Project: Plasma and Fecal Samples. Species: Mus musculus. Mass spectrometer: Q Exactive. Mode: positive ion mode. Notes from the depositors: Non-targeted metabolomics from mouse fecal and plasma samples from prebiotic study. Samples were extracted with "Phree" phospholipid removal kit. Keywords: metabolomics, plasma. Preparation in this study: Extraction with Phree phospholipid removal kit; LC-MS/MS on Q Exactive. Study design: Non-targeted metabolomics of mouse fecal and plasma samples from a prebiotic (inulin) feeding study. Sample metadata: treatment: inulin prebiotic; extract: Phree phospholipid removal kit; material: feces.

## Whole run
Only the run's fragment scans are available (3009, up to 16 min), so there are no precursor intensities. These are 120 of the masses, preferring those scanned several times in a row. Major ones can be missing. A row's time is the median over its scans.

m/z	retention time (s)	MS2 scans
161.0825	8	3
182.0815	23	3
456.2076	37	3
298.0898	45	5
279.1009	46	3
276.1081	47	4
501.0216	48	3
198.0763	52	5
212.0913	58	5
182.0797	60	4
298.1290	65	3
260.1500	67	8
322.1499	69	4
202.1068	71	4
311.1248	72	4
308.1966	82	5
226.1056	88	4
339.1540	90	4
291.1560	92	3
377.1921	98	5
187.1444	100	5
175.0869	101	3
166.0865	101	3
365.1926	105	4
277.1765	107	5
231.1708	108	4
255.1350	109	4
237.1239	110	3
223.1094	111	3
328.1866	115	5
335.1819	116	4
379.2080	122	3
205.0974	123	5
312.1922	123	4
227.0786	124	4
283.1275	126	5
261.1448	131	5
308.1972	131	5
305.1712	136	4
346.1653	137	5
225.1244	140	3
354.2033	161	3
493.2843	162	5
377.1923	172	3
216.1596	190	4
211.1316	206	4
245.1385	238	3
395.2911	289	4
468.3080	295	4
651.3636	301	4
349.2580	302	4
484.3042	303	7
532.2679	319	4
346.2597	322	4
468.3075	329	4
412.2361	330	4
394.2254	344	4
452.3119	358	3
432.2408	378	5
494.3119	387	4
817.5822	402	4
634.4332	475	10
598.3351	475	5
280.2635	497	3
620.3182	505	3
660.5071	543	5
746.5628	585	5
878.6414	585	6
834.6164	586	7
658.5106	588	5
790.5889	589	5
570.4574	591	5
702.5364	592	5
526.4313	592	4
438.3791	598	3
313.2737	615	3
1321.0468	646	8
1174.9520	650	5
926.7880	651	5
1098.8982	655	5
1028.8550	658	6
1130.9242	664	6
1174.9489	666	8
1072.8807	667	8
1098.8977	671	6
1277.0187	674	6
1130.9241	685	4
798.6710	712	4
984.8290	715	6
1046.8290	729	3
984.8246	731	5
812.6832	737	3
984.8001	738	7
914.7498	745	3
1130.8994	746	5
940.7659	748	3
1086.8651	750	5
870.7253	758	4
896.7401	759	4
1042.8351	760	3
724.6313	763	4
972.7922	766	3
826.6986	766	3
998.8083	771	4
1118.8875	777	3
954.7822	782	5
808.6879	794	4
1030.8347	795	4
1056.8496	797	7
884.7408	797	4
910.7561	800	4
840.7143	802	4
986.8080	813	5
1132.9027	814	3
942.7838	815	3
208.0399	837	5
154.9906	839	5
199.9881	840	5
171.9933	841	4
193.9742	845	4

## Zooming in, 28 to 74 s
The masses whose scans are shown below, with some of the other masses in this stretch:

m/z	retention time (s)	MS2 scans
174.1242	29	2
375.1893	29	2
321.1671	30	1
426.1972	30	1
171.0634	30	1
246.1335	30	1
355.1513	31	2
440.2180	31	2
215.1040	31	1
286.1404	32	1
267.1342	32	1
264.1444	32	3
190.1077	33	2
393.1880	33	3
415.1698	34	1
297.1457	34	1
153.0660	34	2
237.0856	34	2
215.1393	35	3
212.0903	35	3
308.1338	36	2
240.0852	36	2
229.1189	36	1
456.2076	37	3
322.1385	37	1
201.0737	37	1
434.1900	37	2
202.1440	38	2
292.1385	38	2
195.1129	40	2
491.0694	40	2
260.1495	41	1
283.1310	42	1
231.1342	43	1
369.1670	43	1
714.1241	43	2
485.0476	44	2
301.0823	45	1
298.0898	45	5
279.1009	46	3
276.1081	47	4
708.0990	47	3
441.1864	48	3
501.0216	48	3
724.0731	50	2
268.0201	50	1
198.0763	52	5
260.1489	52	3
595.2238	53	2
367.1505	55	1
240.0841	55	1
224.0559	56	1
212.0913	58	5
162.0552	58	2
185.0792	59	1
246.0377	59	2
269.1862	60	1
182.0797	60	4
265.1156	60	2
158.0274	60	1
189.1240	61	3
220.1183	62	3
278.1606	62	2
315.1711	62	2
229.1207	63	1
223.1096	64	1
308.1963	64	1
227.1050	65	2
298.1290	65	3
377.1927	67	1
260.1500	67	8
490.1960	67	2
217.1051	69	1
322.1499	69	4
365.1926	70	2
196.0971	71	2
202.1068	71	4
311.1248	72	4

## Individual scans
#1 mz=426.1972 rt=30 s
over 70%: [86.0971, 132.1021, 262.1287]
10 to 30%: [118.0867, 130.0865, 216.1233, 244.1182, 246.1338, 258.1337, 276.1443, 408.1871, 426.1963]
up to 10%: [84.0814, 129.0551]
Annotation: Best ion formula, uncertain: C17H32NO11+. Estimated probability 0.70.
Fragment ions: 84.0814 C5H10N+; 86.0971 C5H12N+; 118.0867 C5H12NO2+; 129.0551 C6H9O3+; 130.0865 C6H12NO2+; 132.1021 C6H14NO2+; 216.1233 C10H18NO4+; 244.1182 C11H18NO5+; 246.1338 C11H20NO5+; 258.1337 C12H20NO5+; 262.1287 C11H20NO6+; 276.1443 C12H22NO6+; 408.1871 C17H30NO10+; 426.1963 C17H32NO11+ precursor

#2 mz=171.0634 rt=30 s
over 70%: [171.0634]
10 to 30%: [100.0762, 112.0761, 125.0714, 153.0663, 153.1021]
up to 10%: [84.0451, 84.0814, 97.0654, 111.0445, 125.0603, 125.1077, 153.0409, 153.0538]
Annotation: Losses from the precursor: H2O to 153.0538. By mass alone: 125.0714 C6H9N2O+.

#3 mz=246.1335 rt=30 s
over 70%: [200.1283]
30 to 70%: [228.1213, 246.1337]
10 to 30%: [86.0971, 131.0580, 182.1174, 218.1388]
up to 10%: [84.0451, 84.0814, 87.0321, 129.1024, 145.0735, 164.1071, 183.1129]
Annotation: The ion is C11H20NO5+. Estimated probability 1.00. Class: Carboxylic acids and derivatives.
Fragment ions: 84.0451 C4H6NO+; 84.0814 C5H10N+; 86.0971 C5H12N+; 164.1071 C10H14NO+; 182.1174 C10H16NO2+; 200.1283 C10H18NO3+; 218.1388 C10H20NO4+; 246.1337 C11H20NO5+ precursor

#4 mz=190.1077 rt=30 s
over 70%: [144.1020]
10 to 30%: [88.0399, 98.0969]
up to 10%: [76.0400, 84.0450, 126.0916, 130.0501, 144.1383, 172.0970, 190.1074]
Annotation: The ion is C8H16NO4+. Estimated probability 1.00. Class: Carboxylic acids and derivatives.
Fragment ions: 76.0400 C2H6NO2+; 88.0399 C3H6NO2+; 98.0969 C6H12N+; 130.0501 C5H8NO3+; 144.1020 C7H14NO2+; 190.1074 C8H16NO4+ precursor

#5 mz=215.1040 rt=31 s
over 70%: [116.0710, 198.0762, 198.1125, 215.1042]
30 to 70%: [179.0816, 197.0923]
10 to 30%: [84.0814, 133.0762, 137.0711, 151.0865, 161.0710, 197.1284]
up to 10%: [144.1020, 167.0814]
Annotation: Ion C9H15N2O4+, likely [M+H]+ of C9H14N2O4; structure open. Estimated probability 0.85.
Fragment ions: 84.0814 C5H10N+; 116.0710 C5H10NO2+; 133.0762 C8H9N2+; 137.0711 C7H9N2O+; 144.1020 C7H14NO2+; 151.0865 C8H11N2O+; 161.0710 C9H9N2O+; 167.0814 C8H11N2O2+; 179.0816 C9H11N2O2+; 197.0923 C9H13N2O3+; 198.0762 C9H12NO4+; 215.1042 C9H15N2O4+ precursor
Possible structures for C9H14N2O4 [M+H]+ (probability): NC(=O)CCC(=O)N1CCCC1C(=O)O (in silico), p=0.14; 4-oxo-4-[(2-oxopiperidin-3-yl)amino]butanoic acid, O=C(O)CCC(=O)NC1CCCNC1=O, p=0.04; none of these, p=0.82

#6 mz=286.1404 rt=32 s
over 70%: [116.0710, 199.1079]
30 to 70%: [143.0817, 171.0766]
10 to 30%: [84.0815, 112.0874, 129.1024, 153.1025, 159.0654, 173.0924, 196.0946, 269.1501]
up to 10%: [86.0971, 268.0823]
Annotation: Ion C12H20N3O5+, likely [M+H]+ of C12H19N3O5; structure open. Estimated probability 0.81. Class: Carboxylic acids and derivatives.
Fragment ions: 84.0815 C5H10N+; 86.0971 C5H12N+; 112.0874 C5H10N3+; 116.0710 C5H10NO2+; 129.1024 C6H13N2O+; 143.0817 C6H11N2O2+; 153.1025 C8H13N2O+; 159.0654 C7H11O4+; 171.0766 C7H11N2O3+; 173.0924 C7H13N2O3+; 199.1079 C9H15N2O3+

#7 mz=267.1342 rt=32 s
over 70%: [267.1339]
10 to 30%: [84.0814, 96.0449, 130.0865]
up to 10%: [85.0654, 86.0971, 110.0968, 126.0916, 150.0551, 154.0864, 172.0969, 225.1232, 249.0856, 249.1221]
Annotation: Ion C13H19N2O4+, likely [M+H]+ of C13H18N2O4; structure open. Estimated probability 0.70.
Fragment ions: 84.0814 C5H10N+; 85.0654 C5H9O+; 86.0971 C5H12N+; 96.0449 C5H6NO+; 110.0968 C7H12N+; 126.0916 C7H12NO+; 130.0865 C6H12NO2+; 150.0551 C8H8NO2+; 154.0864 C8H12NO2+; 172.0969 C8H14NO3+; 225.1232 C11H17N2O3+; 267.1339 C13H19N2O4+ precursor
Possible structures for C13H18N2O4 [M+H]+ (probability): CC(=O)NC(CCCCn1ccc(=O)cc1)C(=O)O (in silico), p=0.12; CC(=O)NC(CCCC[n+]1cccc(O)c1)C(=O)[O-] (in silico), p=0.03; none of these, p=0.85

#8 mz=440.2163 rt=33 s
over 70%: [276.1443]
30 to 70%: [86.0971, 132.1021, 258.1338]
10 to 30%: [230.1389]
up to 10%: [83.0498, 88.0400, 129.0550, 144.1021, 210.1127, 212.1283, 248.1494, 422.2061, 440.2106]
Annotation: By mass alone: 144.1021 C7H14NO2+, 132.1021 C6H14NO2+, 129.0550 C6H9O3+, 88.0400 C3H6NO2+, 86.0971 C5H12N+, 83.0498 C5H7O+.

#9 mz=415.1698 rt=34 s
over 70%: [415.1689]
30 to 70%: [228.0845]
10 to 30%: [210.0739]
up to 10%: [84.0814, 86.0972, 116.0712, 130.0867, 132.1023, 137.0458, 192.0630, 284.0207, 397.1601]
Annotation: Ion C16H28N2NaO9+, likely [M+Na]+ of C16H28N2O9; structure open. Estimated probability 0.95. Class: Organooxygen compounds.
Fragment ions: 84.0814 C5H10N+; 192.0630 C8H11NNaO3+; 210.0739 C8H13NNaO4+; 228.0845 C8H15NNaO5+; 397.1601 C16H26N2NaO8+; 415.1689 C16H28N2NaO9+ precursor
Possible structures for C16H28N2O9 [M+Na]+ (probability): alpha-FucpNAc-(1->3)-FucpNAc, CC(=O)NC1C(OC2C(O)C(C)OC(O)C2NC(C)=O)OC(C)C(O)C1O, p=0.24; CC(=O)NC1C(C)OC(OC2C(O)C(O)OC(C)C2NC(C)=O)C(O)C1O, p=0.07; CC(=O)NC1CC(O)C(CO)OC1OC1C(CO)OCC(NC(C)=O)C1O, p=0.03; none of these, p=0.66

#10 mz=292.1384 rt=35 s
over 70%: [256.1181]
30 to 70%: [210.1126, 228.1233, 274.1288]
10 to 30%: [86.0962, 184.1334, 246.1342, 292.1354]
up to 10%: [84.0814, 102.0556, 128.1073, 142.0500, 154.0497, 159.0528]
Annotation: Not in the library, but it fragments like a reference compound (CC(C)CC(NC(C=O)C(O)C(O)C(O)CO)C(=O)O) offset by -2.0157 = -H2. 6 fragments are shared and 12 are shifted. Likely C12H21NO7, observed as [M+H]+. The formula is firmer than the structure.
Fragment ions: 84.0814 C5H10N+; 86.0962 C5H12N+; 128.1073 C7H14NO+; 142.0500 C6H8NO3+; 154.0497 C7H8NO3+; 184.1334 C10H18NO2+; 210.1126 C11H16NO3+; 228.1233 C11H18NO4+; 246.1342 C11H20NO5+; 256.1181 C12H18NO5+; 274.1288 C12H20NO6+

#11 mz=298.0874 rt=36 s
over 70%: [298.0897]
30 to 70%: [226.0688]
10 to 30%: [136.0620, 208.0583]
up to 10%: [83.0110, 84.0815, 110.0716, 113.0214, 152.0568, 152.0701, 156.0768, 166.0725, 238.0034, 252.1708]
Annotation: By mass alone: 156.0768 C6H10N3O2+, 84.0815 C5H10N+.

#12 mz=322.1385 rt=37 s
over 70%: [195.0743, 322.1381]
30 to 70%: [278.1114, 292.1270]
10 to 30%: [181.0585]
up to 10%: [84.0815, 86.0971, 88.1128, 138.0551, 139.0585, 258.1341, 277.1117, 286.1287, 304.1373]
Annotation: By mass alone: 138.0551 C7H8NO2+, 86.0971 C5H12N+, 84.0815 C5H10N+.

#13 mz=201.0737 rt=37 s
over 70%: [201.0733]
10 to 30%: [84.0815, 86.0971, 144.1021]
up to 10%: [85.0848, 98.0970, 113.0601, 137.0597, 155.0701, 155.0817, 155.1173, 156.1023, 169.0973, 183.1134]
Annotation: By mass alone: 155.0817 C7H11N2O2+.

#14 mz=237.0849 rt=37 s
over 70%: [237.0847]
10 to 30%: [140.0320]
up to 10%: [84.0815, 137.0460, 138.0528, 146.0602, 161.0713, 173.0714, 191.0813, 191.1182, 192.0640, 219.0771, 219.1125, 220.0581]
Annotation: Comes out with scan 5, and together they fit one molecule, C9H14N2O4, as [M+H]+ there and [M+Na]+ here. So this ion is probably C9H14N2NaO4+.
Fragment ions: 84.0815 C5H10N+; 138.0528 C5H9NNaO2+; 140.0320 C4H7NNaO3+; 146.0602 C9H8NO+; 161.0713 C9H9N2O+; 192.0640 C8H11NNaO3+; 220.0581 C9H11NNaO4+; 237.0847 C9H14N2NaO4+ precursor
Possible structures for C9H14N2O4 [M+Na]+ (probability): NC(=O)CCC(=O)N1CCCC1C(=O)O (in silico), p=0.12; none of these, p=0.88

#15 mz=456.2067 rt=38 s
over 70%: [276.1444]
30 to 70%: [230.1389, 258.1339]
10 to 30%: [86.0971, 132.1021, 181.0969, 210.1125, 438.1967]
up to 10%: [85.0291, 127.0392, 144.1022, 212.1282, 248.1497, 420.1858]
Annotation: The ion is C18H34NO12+. Estimated probability 1.00.
Fragment ions: 85.0291 C4H5O2+; 86.0971 C5H12N+; 127.0392 C6H7O3+; 132.1021 C6H14NO2+; 144.1022 C7H14NO2+; 210.1125 C11H16NO3+; 212.1282 C11H18NO3+; 230.1389 C11H20NO4+; 248.1497 C11H22NO5+; 258.1339 C12H20NO5+; 276.1444 C12H22NO6+; 420.1858 C18H30NO10+; 438.1967 C18H32NO11+

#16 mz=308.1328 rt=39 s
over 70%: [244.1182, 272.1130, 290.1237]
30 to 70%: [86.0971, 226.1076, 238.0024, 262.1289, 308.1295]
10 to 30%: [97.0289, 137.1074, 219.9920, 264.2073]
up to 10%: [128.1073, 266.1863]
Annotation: Best ion formula, uncertain: C12H22NO8+. Estimated probability 0.57.
Fragment ions: 86.0971 C5H12N+; 97.0289 C5H5O2+; 128.1073 C7H14NO+; 226.1076 C11H16NO4+; 244.1182 C11H18NO5+; 262.1289 C11H20NO6+; 272.1130 C12H18NO6+; 290.1237 C12H20NO7+

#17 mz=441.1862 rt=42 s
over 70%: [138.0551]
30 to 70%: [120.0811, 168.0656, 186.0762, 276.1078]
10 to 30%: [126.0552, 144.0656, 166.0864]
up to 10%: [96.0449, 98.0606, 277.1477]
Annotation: Ion C20H29N2O9+, likely [M+H]+ of C20H28N2O9; structure open. Estimated probability 1.00.
Fragment ions: 98.0606 C5H8NO+; 120.0811 C8H10N+; 126.0552 C6H8NO2+; 138.0551 C7H8NO2+; 144.0656 C6H10NO3+; 166.0864 C9H12NO2+; 168.0656 C8H10NO3+; 186.0762 C8H12NO4+; 276.1078 C11H18NO7+

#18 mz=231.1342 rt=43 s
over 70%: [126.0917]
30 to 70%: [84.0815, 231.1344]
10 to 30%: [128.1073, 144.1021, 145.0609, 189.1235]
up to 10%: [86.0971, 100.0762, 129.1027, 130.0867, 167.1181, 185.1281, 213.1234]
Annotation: Likely N,N'-Diacetyl-lysine, CC(=O)NCCCCC(NC(C)=O)C(=O)O (C10H18N2O4, [M+H]+). Estimated probability 0.73. Class: Carboxylic acids and derivatives.
Fragment ions: 84.0815 C5H10N+; 86.0971 C5H12N+; 100.0762 C5H10NO+; 126.0917 C7H12NO+; 128.1073 C7H14NO+; 129.1027 C6H13N2O+; 130.0867 C6H12NO2+; 144.1021 C7H14NO2+; 145.0609 C5H9N2O3+; 185.1281 C9H17N2O2+; 189.1235 C8H17N2O3+; 213.1234 C10H17N2O3+; 231.1344 C10H19N2O4+ precursor
Possible structures for C10H18N2O4 [M+H]+ (probability): N,N'-Diacetyl-lysine, CC(=O)NCCCCC(NC(C)=O)C(=O)O, p=0.73; none of these, p=0.27

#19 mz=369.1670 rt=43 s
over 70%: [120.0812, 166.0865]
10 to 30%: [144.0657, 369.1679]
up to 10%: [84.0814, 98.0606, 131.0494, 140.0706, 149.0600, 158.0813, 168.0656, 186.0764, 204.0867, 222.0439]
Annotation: By mass alone: 144.0657 C6H10NO3+, 120.0812 C8H10N+, 84.0814 C5H10N+. Ranked ion formulas (unconfirmed): C16H26N4O4P+ 0.17; C17H25N2O7+ 0.13.

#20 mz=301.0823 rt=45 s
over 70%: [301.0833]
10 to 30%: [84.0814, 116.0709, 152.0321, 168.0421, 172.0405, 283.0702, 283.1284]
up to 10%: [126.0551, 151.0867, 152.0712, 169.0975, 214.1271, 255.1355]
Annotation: [M+Na]+ of C10H18N2O5S; best candidate, uncertain: gamma-Glutamylmethionine, CSCCC(NC(=O)CCC(N)C(=O)O)C(=O)O. Estimated probability 0.53. Class: Carboxylic acids and derivatives. A better scan would help confirm this.
Fragment ions: 84.0814 C5H10N+; 116.0709 C5H10NO2+; 126.0551 C6H8NO2+; 151.0867 C8H11N2O+; 152.0321 C5H7NNaO3+; 152.0712 C8H10NO2+; 169.0975 C8H13N2O2+; 172.0405 C5H11NNaO2S+; 301.0833 C10H18N2NaO5S+ precursor
Possible structures for C10H18N2O5S [M+Na]+ (probability): gamma-Glutamylmethionine, CSCCC(NC(=O)CCC(N)C(=O)O)C(=O)O, p=0.53; none of these, p=0.47

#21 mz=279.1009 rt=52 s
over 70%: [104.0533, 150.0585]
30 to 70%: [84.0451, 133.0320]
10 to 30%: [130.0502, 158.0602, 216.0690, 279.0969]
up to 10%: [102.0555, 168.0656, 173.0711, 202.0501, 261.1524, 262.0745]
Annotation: Appears at about the same time as scan 20, and the two masses fit one molecule, C10H18N2O5S, as [M+Na]+ there and [M+H]+ here. Neutral formula C10H18N2O5S ([M+H]+); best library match gamma-Glutamylmethionine, SMILES C(=O)(O)C(N)CCC(=O)NC(CCSC)C(=O)O. Isomers are not excluded. Compound class: Carboxylic acids and derivatives.
Fragment ions: 84.0451 C4H6NO+; 102.0555 C4H8NO2+; 104.0533 C4H10NS+; 130.0502 C5H8NO3+; 133.0320 C5H9O2S+; 150.0585 C5H12NO2S+; 168.0656 C8H10NO3+; 216.0690 C9H14NO3S+; 262.0745 C10H16NO5S+

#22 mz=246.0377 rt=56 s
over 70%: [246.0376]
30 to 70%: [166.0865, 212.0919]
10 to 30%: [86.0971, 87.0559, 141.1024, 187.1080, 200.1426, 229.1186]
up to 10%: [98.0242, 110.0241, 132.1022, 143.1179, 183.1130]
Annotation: The ion is C10H9NNaO5+. This ion alone may not settle the call. Some main peaks are unassigned, so the spectrum may be mixed.

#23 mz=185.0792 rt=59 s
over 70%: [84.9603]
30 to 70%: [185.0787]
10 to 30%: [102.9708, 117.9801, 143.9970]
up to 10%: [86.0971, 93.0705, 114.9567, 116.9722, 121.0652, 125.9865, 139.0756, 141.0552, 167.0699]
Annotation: Likely inorganic or metal-containing ion. Estimated probability 0.80.

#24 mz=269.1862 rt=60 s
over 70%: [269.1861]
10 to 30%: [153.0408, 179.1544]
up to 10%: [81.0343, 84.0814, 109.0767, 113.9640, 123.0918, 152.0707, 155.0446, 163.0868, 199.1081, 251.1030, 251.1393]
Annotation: By mass alone: 155.0446 C6H7N2O3+, 123.0918 C7H11N2+, 109.0767 C6H9N2+, 84.0814 C5H10N+, 81.0343 C5H5O+.

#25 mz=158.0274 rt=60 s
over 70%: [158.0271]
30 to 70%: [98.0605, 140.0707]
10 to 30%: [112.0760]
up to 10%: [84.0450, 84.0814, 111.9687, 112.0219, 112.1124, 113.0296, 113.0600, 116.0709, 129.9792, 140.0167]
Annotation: Best ion formula, uncertain: C6H8NO2S+.

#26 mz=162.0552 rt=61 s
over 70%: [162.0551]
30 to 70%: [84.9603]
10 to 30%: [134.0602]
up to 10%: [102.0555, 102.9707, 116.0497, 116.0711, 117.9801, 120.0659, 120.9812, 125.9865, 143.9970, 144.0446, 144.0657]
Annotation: Ion C9H8NO2+, likely [M+H]+ of C9H7NO2; structure open.

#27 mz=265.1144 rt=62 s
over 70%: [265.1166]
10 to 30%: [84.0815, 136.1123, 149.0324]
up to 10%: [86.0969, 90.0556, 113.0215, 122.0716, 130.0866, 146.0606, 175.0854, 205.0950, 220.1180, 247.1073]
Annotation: Best ion formula, uncertain: C11H18N2NaO4+. Estimated probability 0.59.
Fragment ions: 84.0815 C5H10N+; 86.0969 C5H12N+; 90.0556 C3H8NO2+; 113.0215 C3H6NaO3+; 130.0866 C6H12NO2+; 136.1123 C9H14N+; 146.0606 C9H8NO+; 149.0324 C5H6N2NaO2+; 175.0854 C8H12N2NaO+; 205.0950 C9H14N2NaO2+; 265.1166 C11H18N2NaO4+ precursor

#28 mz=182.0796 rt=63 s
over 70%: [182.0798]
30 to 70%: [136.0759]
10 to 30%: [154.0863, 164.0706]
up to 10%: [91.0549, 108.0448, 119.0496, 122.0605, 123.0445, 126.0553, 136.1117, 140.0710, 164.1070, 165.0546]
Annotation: Best ion formula, uncertain: C7H13NNaO3+. This spectrum alone may not be enough to confirm it.

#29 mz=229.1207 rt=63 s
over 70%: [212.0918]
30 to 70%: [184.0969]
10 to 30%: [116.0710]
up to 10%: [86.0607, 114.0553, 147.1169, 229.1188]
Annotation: Not annotated.

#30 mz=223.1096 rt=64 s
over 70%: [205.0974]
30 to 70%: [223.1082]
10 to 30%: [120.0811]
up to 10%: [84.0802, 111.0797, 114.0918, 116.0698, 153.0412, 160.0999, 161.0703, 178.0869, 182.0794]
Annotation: By mass alone: 120.0811 C8H10N+, 114.0918 C6H12NO+.

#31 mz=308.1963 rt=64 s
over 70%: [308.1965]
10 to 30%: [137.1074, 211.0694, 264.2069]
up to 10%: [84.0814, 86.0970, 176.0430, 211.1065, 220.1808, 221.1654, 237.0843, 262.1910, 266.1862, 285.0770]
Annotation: Ion C16H26N3O3+, likely [M+H]+ of C16H25N3O3; structure open. Estimated probability 0.88. Class: Carboxylic acids and derivatives.
Fragment ions: 84.0814 C5H10N+; 86.0970 C5H12N+; 137.1074 C8H13N2+; 220.1808 C13H22N3+; 221.1654 C13H21N2O+; 262.1910 C15H24N3O+; 264.2069 C15H26N3O+; 266.1862 C14H24N3O2+; 308.1965 C16H26N3O3+ precursor
Possible structures for C16H25N3O3 [M+H]+ (probability): CC(=O)NC(CCCCNCCCc1cccnc1)C(=O)O (in silico), p=0.15; CC(=O)NC(CCCCN=c1cc(C)n(C)c(C)c1)C(=O)O (in silico), p=0.03; none of these, p=0.82

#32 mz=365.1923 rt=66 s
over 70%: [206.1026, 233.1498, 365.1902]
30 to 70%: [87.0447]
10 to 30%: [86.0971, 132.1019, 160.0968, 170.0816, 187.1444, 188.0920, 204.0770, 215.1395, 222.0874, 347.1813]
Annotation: Losses from the precursor: H2O to 347.1813, C5H8O4 to 233.1498. Ranked ion formulas (unconfirmed): C15H29N2O8+ 0.79. Top candidate: [M+H]+ of C15H28N2O8. Under C15H29N2O8+: fragment formulas: 347.1813 C15H27N2O7+, 233.1498 C10H21N2O4+, 215.1395 C10H19N2O3+, 206.1026 C8H16NO5+, 188.0920 C8H14NO4+, 187.1444 C9H19N2O2+, 170.0816 C8H12NO3+, 160.0968 C7H14NO3+, 132.1019 C6H14NO2+, 87.0447 C4H7O2+, 86.0971 C5H12N+.

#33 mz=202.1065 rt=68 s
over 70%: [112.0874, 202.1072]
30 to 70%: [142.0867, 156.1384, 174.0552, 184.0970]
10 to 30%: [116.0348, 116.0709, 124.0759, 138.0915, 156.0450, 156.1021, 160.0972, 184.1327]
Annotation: Best ion formula, uncertain: C9H16NO4+. Estimated probability 0.76.
Fragment ions: 116.0348 C4H6NO3+; 116.0709 C5H10NO2+; 124.0759 C7H10NO+; 138.0915 C8H12NO+; 142.0867 C7H12NO2+; 156.1021 C8H14NO2+; 160.0972 C7H14NO3+; 184.0970 C9H14NO3+; 202.1072 C9H16NO4+ precursor

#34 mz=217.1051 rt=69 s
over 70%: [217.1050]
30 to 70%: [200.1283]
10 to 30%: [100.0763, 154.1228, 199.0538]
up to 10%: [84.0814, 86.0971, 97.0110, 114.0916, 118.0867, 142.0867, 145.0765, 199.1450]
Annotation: By mass alone: 114.0916 C6H12NO+, 100.0763 C5H10NO+, 86.0971 C5H12N+.

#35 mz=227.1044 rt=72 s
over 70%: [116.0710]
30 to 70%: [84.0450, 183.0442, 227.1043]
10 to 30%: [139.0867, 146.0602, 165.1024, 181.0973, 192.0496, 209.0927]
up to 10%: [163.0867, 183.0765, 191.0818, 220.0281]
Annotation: By mass alone: 116.0710 C5H10NO2+, 84.0450 C4H6NO+.

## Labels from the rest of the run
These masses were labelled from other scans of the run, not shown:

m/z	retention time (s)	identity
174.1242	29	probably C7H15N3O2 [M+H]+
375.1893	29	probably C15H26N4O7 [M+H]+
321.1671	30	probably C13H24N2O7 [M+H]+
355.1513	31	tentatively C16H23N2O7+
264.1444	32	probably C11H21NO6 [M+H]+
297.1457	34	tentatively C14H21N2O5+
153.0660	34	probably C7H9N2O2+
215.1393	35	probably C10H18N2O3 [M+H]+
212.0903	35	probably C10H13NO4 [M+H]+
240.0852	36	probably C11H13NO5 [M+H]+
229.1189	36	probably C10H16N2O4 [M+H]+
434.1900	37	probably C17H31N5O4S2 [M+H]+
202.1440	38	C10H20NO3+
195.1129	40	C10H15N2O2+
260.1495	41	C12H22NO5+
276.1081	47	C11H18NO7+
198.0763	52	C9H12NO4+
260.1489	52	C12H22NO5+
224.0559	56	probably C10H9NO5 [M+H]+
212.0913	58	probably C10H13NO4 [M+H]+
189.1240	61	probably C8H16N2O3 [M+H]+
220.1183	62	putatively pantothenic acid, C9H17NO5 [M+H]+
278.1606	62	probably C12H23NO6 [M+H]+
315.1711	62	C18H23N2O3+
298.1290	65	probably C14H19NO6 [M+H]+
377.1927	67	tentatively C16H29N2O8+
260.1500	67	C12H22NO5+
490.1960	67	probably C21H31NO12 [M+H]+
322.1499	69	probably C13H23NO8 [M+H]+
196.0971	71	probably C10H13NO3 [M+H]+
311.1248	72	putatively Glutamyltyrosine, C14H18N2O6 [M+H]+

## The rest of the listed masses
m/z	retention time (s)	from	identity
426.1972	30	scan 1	tentatively C17H32NO11+
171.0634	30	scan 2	unknown
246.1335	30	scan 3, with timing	probably [M+H-H2O]+ of the molecule that gives 264.1444 (C11H21NO6)
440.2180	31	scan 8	unknown
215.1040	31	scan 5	probably C9H14N2O4 [M+H]+
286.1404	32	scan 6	probably C12H19N3O5 [M+H]+
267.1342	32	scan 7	probably C13H18N2O4 [M+H]+
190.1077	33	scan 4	C8H16NO4+
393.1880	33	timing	probably [M+H]+ of the molecule that gives 415.1698 (C16H28N2O9)
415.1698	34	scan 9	probably C16H28N2O9 [M+Na]+
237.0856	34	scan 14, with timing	probably [M+Na]+ of the molecule that gives 215.1040 (C9H14N2O4)
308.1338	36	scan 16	tentatively C12H22NO8+
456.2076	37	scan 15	C18H34NO12+
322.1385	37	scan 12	unknown
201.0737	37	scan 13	unknown
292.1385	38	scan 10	probably C12H21NO7 [M+H]+
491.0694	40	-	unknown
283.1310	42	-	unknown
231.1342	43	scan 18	likely N,N'-Diacetyl-lysine, C10H18N2O4 [M+H]+
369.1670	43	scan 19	unknown
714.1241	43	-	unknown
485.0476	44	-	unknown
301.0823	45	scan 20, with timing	probably [M+Na]+ of the molecule that gives 279.1009 (putatively gamma-Glutamylmethionine)
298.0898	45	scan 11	unknown
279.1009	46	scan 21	putatively gamma-Glutamylmethionine, C10H18N2O5S [M+H]+
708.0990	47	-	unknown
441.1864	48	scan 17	probably C20H28N2O9 [M+H]+
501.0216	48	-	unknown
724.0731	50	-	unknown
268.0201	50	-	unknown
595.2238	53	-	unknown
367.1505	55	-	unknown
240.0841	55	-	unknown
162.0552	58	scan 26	probably C9H7NO2 [M+H]+
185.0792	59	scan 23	probably an inorganic or metal-containing ion
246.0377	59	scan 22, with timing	probably [M+Na]+ of the molecule that gives 224.0559 (C10H9NO5)
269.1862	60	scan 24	unknown
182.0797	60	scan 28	tentatively C7H13NNaO3+
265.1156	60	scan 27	tentatively C11H18N2NaO4+
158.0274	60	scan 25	tentatively C6H8NO2S+
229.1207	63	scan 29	unknown
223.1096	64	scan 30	unknown
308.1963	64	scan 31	probably C16H25N3O3 [M+H]+
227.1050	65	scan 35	unknown
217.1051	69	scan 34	unknown
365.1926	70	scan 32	unknown
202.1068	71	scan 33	tentatively C9H16NO4+

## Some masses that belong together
- At 31 s, 2 masses probably come from one molecule, C9H14N2O4: 215.1040 [M+H]+ and 237.0856 [M+Na]+.
- At 32 s, 2 masses probably come from one molecule, C11H21NO6: 264.1444 [M+H]+ and 246.1335 [M+H-H2O]+.
- At 34 s, 2 masses probably come from one molecule, C16H28N2O9: 415.1698 [M+Na]+ and 393.1880 [M+H]+.
- At 46 s, 2 masses probably come from one molecule, putatively gamma-Glutamylmethionine (C10H18N2O5S): 279.1009 [M+H]+ and 301.0823 [M+Na]+.
- At 56 s, 2 masses probably come from one molecule, C10H9NO5: 224.0559 [M+H]+ and 246.0377 [M+Na]+.